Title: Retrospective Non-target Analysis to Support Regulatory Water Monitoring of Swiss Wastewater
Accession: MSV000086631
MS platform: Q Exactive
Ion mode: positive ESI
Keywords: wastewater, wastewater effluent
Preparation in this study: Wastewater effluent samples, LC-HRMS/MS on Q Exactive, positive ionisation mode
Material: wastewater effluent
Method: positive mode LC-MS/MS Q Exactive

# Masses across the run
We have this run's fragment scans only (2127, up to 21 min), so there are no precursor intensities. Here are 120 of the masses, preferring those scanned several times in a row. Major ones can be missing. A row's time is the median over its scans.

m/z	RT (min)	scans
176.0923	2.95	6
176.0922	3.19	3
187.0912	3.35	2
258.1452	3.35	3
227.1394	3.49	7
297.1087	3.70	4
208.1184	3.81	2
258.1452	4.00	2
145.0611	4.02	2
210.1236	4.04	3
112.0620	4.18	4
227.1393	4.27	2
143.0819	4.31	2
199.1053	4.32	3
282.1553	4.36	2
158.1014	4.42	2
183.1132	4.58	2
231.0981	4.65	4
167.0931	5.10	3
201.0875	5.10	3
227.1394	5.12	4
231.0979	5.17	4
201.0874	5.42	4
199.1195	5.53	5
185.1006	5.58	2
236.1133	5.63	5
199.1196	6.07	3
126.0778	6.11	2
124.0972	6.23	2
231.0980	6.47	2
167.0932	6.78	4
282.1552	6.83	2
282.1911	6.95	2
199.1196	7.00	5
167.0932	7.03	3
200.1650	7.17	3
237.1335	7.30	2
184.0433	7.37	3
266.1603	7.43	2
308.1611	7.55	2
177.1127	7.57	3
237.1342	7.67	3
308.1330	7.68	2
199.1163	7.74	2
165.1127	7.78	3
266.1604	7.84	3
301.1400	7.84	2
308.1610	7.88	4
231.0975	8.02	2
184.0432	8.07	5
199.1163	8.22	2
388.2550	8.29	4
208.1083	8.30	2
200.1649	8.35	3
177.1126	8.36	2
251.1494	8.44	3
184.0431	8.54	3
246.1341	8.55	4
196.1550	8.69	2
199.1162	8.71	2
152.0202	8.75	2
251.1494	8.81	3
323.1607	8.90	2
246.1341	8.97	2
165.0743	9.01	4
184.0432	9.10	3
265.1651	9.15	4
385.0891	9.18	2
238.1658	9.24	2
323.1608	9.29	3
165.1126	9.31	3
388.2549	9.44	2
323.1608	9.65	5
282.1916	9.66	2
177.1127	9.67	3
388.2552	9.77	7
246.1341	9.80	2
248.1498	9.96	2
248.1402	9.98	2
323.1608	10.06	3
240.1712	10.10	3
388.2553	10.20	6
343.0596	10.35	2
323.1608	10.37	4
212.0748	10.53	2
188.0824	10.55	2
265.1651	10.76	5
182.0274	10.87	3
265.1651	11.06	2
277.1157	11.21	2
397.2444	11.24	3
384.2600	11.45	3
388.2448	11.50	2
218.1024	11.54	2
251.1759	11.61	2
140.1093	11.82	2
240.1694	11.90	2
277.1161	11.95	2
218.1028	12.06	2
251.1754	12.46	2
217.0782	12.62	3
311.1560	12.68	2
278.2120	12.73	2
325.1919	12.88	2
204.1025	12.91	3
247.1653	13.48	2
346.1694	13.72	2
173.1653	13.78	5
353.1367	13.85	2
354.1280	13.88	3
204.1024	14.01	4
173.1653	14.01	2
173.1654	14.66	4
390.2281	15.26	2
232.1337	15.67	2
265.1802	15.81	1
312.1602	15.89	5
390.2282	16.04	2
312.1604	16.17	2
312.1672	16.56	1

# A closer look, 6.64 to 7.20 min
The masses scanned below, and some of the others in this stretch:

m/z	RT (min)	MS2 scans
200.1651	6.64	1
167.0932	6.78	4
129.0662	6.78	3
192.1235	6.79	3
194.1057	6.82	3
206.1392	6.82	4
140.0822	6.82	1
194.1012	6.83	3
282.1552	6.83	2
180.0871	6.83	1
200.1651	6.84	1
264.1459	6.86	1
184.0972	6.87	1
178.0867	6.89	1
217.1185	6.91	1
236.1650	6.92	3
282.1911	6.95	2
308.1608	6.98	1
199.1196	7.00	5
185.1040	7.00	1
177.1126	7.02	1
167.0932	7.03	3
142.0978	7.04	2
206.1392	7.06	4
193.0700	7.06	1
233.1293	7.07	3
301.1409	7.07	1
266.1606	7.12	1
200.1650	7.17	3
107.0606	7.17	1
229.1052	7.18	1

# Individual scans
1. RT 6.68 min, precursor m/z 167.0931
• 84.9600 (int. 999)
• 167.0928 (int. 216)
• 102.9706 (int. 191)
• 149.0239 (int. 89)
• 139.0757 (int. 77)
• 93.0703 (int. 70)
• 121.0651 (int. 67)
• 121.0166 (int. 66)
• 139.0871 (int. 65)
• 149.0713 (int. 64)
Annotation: Tentative composition C7H11N4O+. Another ion of the same compound would help confirm this. Some main peaks are unassigned, so the spectrum may be mixed.

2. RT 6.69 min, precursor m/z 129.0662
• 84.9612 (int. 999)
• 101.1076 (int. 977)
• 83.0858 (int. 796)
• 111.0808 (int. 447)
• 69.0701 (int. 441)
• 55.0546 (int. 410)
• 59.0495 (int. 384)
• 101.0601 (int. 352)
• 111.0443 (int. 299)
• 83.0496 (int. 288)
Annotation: Ion C5H9N2O2+, likely [M+H]+ of C5H8N2O2; structure open.

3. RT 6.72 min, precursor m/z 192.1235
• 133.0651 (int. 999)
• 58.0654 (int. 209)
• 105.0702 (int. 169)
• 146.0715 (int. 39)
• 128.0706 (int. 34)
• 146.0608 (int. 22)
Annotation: Tentative composition C8H18NO4+. The call may need more than this one scan.

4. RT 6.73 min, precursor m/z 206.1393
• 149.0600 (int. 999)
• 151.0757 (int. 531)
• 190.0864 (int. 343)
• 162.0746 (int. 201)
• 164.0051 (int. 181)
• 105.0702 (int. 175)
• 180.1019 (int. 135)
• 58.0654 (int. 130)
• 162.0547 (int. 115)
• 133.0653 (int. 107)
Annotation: By mass alone: 58.0654 C3H8N+.

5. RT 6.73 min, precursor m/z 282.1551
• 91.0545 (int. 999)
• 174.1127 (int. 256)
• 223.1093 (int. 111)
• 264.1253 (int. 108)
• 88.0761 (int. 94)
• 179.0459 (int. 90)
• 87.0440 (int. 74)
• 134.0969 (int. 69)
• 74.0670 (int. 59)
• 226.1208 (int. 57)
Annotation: Candidate ion formulas, none certain: C11H24NO7+, score 0.61. Assuming C11H24NO7+: assigned ions: 174.1127 C8H16NO3+, 91.0545 C7H7+, 87.0440 C4H7O2+.

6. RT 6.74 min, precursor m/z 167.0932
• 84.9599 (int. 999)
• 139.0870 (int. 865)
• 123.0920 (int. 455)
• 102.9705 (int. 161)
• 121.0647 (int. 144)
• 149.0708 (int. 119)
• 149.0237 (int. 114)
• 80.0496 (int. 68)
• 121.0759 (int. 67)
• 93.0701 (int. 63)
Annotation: Tentative composition C7H11N4O+.

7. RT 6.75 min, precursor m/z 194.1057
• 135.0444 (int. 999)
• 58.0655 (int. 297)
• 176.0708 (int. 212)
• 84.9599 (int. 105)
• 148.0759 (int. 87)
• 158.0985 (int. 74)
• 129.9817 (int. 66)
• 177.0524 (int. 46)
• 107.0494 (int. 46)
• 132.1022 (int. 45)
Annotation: By mass alone: 148.0759 C9H10NO+, 58.0655 C3H8N+.

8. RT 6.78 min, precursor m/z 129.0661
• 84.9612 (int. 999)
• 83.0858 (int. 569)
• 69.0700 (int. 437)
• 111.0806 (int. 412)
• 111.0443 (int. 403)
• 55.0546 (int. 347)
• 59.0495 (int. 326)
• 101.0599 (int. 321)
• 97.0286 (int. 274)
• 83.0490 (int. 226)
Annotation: Ion formula C5H9N2O2+; adduct and structure open.

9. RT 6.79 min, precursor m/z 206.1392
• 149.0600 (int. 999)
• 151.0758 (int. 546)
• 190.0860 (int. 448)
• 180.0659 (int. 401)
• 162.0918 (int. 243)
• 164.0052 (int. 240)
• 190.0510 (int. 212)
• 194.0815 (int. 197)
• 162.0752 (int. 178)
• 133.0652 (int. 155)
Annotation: Unassigned.

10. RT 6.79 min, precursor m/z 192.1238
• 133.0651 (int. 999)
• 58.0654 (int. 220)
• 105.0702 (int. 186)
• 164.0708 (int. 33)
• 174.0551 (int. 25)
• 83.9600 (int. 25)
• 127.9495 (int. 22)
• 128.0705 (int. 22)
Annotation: Tentative composition C8H18NO4+. The call may need more than this one scan.

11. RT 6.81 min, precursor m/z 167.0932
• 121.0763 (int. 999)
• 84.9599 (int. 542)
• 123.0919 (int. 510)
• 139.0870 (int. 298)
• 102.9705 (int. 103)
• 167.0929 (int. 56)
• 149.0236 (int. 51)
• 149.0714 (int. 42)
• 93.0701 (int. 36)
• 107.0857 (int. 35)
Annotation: Tentative composition C7H11N4O+.

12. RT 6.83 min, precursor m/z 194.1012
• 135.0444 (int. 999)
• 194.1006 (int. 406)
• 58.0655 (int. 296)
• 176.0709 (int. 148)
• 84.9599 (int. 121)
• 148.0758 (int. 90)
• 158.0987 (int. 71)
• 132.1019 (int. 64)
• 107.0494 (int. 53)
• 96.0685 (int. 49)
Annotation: By mass alone: 132.1019 C6H14NO2+, 58.0655 C3H8N+.

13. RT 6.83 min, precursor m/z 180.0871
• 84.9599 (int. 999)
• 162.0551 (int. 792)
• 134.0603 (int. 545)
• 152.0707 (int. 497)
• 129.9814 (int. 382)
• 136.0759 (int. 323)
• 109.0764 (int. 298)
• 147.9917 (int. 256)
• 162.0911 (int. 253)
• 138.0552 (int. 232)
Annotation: By mass alone: 109.0764 C6H9N2+.

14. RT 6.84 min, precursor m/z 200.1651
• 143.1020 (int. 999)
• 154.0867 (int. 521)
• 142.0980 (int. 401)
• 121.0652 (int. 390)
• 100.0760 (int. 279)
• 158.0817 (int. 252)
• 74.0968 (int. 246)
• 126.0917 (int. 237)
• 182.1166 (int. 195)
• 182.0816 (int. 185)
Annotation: Tentative composition C11H22NO2+. This scan alone may not settle the call.

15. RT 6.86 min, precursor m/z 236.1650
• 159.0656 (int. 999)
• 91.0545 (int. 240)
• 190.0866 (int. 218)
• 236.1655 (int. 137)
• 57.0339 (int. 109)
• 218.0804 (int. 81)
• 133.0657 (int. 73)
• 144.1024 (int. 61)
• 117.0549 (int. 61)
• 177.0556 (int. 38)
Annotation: Tentative composition C14H22NO2+. Some main peaks are unassigned, so the spectrum may be mixed.

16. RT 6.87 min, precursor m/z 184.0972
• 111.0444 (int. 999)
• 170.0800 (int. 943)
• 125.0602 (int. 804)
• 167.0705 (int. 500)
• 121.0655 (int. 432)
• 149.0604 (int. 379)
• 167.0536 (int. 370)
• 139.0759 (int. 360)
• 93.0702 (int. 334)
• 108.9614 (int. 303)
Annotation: Ion C9H14NO3+, likely [M+NH4]+ of C9H10O3; structure open.
Peaks:
167.0705 = C9H11O3+ (loss of NH3)
149.0604 = C9H9O2+ (loss of H2O + NH3)
139.0759 = C8H11O2+ (loss of CH3NO)
125.0602 = C7H9O2+ (loss of C2H5NO)
121.0655 = C8H9O+ (loss of CH5NO2)
111.0444 = C6H7O2+ (loss of C3H7NO)
93.0702 = C7H9+ (loss of C2H5NO3)

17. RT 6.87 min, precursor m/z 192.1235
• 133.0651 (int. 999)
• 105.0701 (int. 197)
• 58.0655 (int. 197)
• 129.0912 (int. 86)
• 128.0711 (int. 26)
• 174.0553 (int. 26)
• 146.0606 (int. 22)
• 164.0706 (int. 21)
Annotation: Tentative composition C8H18NO4+. The call may need more than this one scan.

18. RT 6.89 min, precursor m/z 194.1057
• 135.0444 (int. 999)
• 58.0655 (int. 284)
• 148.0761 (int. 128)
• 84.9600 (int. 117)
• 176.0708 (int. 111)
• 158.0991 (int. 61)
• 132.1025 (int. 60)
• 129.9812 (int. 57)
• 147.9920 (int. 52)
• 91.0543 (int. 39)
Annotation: By mass alone: 58.0655 C3H8N+.

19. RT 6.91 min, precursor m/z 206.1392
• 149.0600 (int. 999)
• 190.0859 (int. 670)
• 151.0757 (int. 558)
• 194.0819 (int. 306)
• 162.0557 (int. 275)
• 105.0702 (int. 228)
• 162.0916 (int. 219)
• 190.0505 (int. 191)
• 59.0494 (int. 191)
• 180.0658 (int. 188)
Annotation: Tentative composition C9H20NO4+. The call may need more than this one scan. Some main peaks are unassigned, so the spectrum may be mixed.

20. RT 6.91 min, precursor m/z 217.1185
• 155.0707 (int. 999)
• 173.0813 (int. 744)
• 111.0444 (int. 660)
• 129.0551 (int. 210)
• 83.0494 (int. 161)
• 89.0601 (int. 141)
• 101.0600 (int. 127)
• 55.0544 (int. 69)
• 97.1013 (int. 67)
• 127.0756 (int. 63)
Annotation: Tentative composition C9H17N2O4+. This scan alone may not settle the call.
Peaks:
173.0813 = C8H13O4+ (loss of CH4N2)
155.0707 = C8H11O3+ (loss of CH6N2O)
129.0551 = C6H9O3+ (loss of C3H8N2O)
127.0756 = C7H11O2+ (loss of C2H6N2O2)
111.0444 = C6H7O2+
101.0600 = C5H9O2+
97.1013 = C7H13+
89.0601 = C4H9O2+
83.0494 = C5H7O+
55.0544 = C4H7+

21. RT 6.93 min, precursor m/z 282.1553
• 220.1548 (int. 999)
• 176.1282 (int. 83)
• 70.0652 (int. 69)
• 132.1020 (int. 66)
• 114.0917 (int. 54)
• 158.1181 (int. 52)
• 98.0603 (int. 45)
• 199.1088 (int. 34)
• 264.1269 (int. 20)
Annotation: Precursor ion composition C11H24NO7+; no structure assigned.
Peaks:
220.1548 = C10H22NO4+ (loss of CH2O3)
176.1282 = C8H18NO3+
158.1181 = C8H16NO2+

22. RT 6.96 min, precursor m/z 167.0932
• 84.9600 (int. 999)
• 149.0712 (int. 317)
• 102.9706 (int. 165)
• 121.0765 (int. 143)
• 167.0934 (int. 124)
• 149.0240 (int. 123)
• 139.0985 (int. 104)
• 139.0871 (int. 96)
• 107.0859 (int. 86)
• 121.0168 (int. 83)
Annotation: Tentative composition C7H11N4O+. Some main peaks are unassigned, so the spectrum may be mixed.

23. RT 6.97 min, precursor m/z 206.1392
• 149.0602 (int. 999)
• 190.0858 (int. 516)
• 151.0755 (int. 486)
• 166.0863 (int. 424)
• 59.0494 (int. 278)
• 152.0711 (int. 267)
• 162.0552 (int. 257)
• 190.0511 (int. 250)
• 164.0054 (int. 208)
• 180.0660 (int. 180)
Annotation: Tentative composition C9H20NO4+. Some main peaks are unassigned, so the spectrum may be mixed.

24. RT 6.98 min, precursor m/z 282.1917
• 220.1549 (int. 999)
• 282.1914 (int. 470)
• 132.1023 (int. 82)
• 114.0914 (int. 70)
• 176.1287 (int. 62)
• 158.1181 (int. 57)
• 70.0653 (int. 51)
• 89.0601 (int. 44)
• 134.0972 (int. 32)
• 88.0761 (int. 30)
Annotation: [M+H]+ of C12H27NO6; best candidate, uncertain: 2-[2-[bis[2-(2-hydroxyethoxy)ethyl]amino]ethoxy]ethanol, OCCOCCN(CCOCCO)CCOCCO.
Structure candidates for C12H27NO6 [M+H]+, most likely first:
0.61 2-[2-[bis[2-(2-hydroxyethoxy)ethyl]amino]ethoxy]ethanol, OCCOCCN(CCOCCO)CCOCCO
0.06 1-[1-[bis[1-(1-hydroxyethoxy)ethyl]amino]ethoxy]ethanol, CC(O)OC(C)N(C(C)OC(C)O)C(C)OC(C)O
0.33 something else
Peaks:
282.1914 = precursor
220.1549 = C10H22NO4+ (loss of C2H6O2)
176.1287 = C8H18NO3+
132.1023 = C6H14NO2+
114.0914 = C6H12NO+
89.0601 = C4H9O2+
70.0653 = C4H8N+

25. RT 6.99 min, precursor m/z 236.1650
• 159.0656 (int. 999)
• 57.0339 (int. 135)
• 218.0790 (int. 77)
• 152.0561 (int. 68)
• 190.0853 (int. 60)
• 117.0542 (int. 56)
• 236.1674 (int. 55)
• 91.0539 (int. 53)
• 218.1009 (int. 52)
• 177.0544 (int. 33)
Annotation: Ion formula C14H22NO2+; adduct and structure open. This scan alone may not settle the call.

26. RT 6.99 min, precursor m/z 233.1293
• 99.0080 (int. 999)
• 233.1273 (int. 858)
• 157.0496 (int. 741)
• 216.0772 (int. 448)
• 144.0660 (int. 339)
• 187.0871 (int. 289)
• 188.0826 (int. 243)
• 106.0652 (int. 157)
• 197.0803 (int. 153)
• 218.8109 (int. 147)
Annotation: Mass differences fit C2H6O to 187.0871. By mass alone: 106.0652 C7H8N+.

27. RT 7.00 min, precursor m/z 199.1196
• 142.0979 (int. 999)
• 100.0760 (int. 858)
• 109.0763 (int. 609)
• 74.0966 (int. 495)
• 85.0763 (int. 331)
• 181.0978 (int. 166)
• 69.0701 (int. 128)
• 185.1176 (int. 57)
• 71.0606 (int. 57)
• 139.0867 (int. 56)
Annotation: Ion C8H15N4O2+, likely [M+H]+ of C8H14N4O2; structure open.
Peaks:
142.0979 = C6H12N3O+ (loss of C2H3NO)
139.0867 = C7H11N2O+ (loss of CH4N2O)
109.0763 = C6H9N2+ (loss of C2H6N2O2)
100.0760 = C5H10NO+ (loss of C3H5N3O)
85.0763 = C4H9N2+
74.0966 = C4H12N+
71.0606 = C3H7N2+
69.0701 = C5H9+

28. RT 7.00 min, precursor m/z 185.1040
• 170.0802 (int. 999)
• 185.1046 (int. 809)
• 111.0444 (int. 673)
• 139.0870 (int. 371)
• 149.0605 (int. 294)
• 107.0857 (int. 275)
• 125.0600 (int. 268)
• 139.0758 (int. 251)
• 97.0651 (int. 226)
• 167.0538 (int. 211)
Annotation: Ion C7H13N4O2+, likely [M+H]+ of C7H12N4O2; structure open.

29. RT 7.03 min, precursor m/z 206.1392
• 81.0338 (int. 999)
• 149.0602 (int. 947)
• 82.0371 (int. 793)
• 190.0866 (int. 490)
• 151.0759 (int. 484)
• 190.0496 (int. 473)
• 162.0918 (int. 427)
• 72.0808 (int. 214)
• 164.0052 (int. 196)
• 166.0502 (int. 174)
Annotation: By mass alone: 72.0808 C4H10N+.

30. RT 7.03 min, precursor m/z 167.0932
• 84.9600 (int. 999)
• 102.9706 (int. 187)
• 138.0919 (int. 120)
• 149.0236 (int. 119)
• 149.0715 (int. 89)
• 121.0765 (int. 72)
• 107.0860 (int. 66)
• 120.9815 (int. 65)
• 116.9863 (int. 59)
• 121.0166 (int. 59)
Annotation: Ion formula C7H11N4O+; adduct and structure open. This scan alone may not settle the call. Some main peaks are unassigned, so the spectrum may be mixed.

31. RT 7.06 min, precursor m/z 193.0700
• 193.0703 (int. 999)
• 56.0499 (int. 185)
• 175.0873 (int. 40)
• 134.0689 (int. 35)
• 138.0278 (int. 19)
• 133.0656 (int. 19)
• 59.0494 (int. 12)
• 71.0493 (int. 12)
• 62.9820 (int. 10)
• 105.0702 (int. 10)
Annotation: By mass alone: 105.0702 C8H9+, 71.0493 C4H7O+, 59.0494 C3H7O+, 56.0499 C3H6N+.

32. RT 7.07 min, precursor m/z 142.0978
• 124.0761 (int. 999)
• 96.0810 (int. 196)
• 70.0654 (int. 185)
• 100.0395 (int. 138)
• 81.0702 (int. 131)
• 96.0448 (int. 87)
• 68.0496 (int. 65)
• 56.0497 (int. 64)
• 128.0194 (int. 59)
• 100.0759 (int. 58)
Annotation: Tentative composition C6H12N3O+. Possibly formed in the source.

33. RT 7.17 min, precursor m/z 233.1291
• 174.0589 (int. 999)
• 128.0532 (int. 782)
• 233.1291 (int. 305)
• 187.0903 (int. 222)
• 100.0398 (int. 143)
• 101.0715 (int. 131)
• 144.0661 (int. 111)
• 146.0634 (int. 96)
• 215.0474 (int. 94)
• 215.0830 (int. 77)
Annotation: By mass alone: 101.0715 C4H9N2O+, 100.0398 C4H6NO2+.

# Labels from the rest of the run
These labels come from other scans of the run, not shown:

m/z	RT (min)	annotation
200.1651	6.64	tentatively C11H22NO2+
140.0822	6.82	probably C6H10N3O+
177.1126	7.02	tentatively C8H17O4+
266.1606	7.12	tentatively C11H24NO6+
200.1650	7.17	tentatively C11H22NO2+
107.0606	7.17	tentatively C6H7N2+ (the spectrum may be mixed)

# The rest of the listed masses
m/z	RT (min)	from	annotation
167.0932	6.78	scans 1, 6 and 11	tentatively C7H11N4O+ (the spectrum may be mixed)
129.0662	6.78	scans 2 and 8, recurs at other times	probably C5H8N2O2 [M+H]+ (perhaps background, or a peak's tail)
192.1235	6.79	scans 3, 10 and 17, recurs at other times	tentatively C8H18NO4+ (perhaps background, or a peak's tail)
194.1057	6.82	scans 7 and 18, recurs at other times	not assigned (perhaps background, or a peak's tail)
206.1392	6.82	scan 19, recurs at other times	tentatively C9H20NO4+ (the spectrum may be mixed) (perhaps background, or a peak's tail)
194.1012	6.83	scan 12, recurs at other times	not assigned (perhaps background, or a peak's tail)
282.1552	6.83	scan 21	C11H24NO7+
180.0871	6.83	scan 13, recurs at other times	not assigned (perhaps background, or a peak's tail)
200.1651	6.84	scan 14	tentatively C11H22NO2+
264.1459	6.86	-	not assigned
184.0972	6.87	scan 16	probably C9H10O3 [M+NH4]+
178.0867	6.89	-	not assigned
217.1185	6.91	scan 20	tentatively C9H17N2O4+
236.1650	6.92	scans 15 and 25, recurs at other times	tentatively C14H22NO2+ (the spectrum may be mixed) (perhaps background, or a peak's tail)
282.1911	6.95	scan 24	tentatively 2-[2-[bis[2-(2-hydroxyethoxy)ethyl]amino]ethoxy]ethanol, C12H27NO6 [M+H]+, usually a lab contaminant
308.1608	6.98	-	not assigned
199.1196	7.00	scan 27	probably C8H14N4O2 [M+H]+
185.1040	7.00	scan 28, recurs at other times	probably C7H12N4O2 [M+H]+ (perhaps background, or a peak's tail)
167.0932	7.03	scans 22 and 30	tentatively C7H11N4O+ (the spectrum may be mixed)
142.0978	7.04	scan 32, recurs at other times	tentatively C6H12N3O+ (perhaps background, or a peak's tail)
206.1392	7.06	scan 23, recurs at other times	tentatively C9H20NO4+ (the spectrum may be mixed) (perhaps background, or a peak's tail)
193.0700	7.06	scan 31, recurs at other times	not assigned (perhaps background, or a peak's tail)
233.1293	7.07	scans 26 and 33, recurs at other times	not assigned (perhaps background, or a peak's tail)
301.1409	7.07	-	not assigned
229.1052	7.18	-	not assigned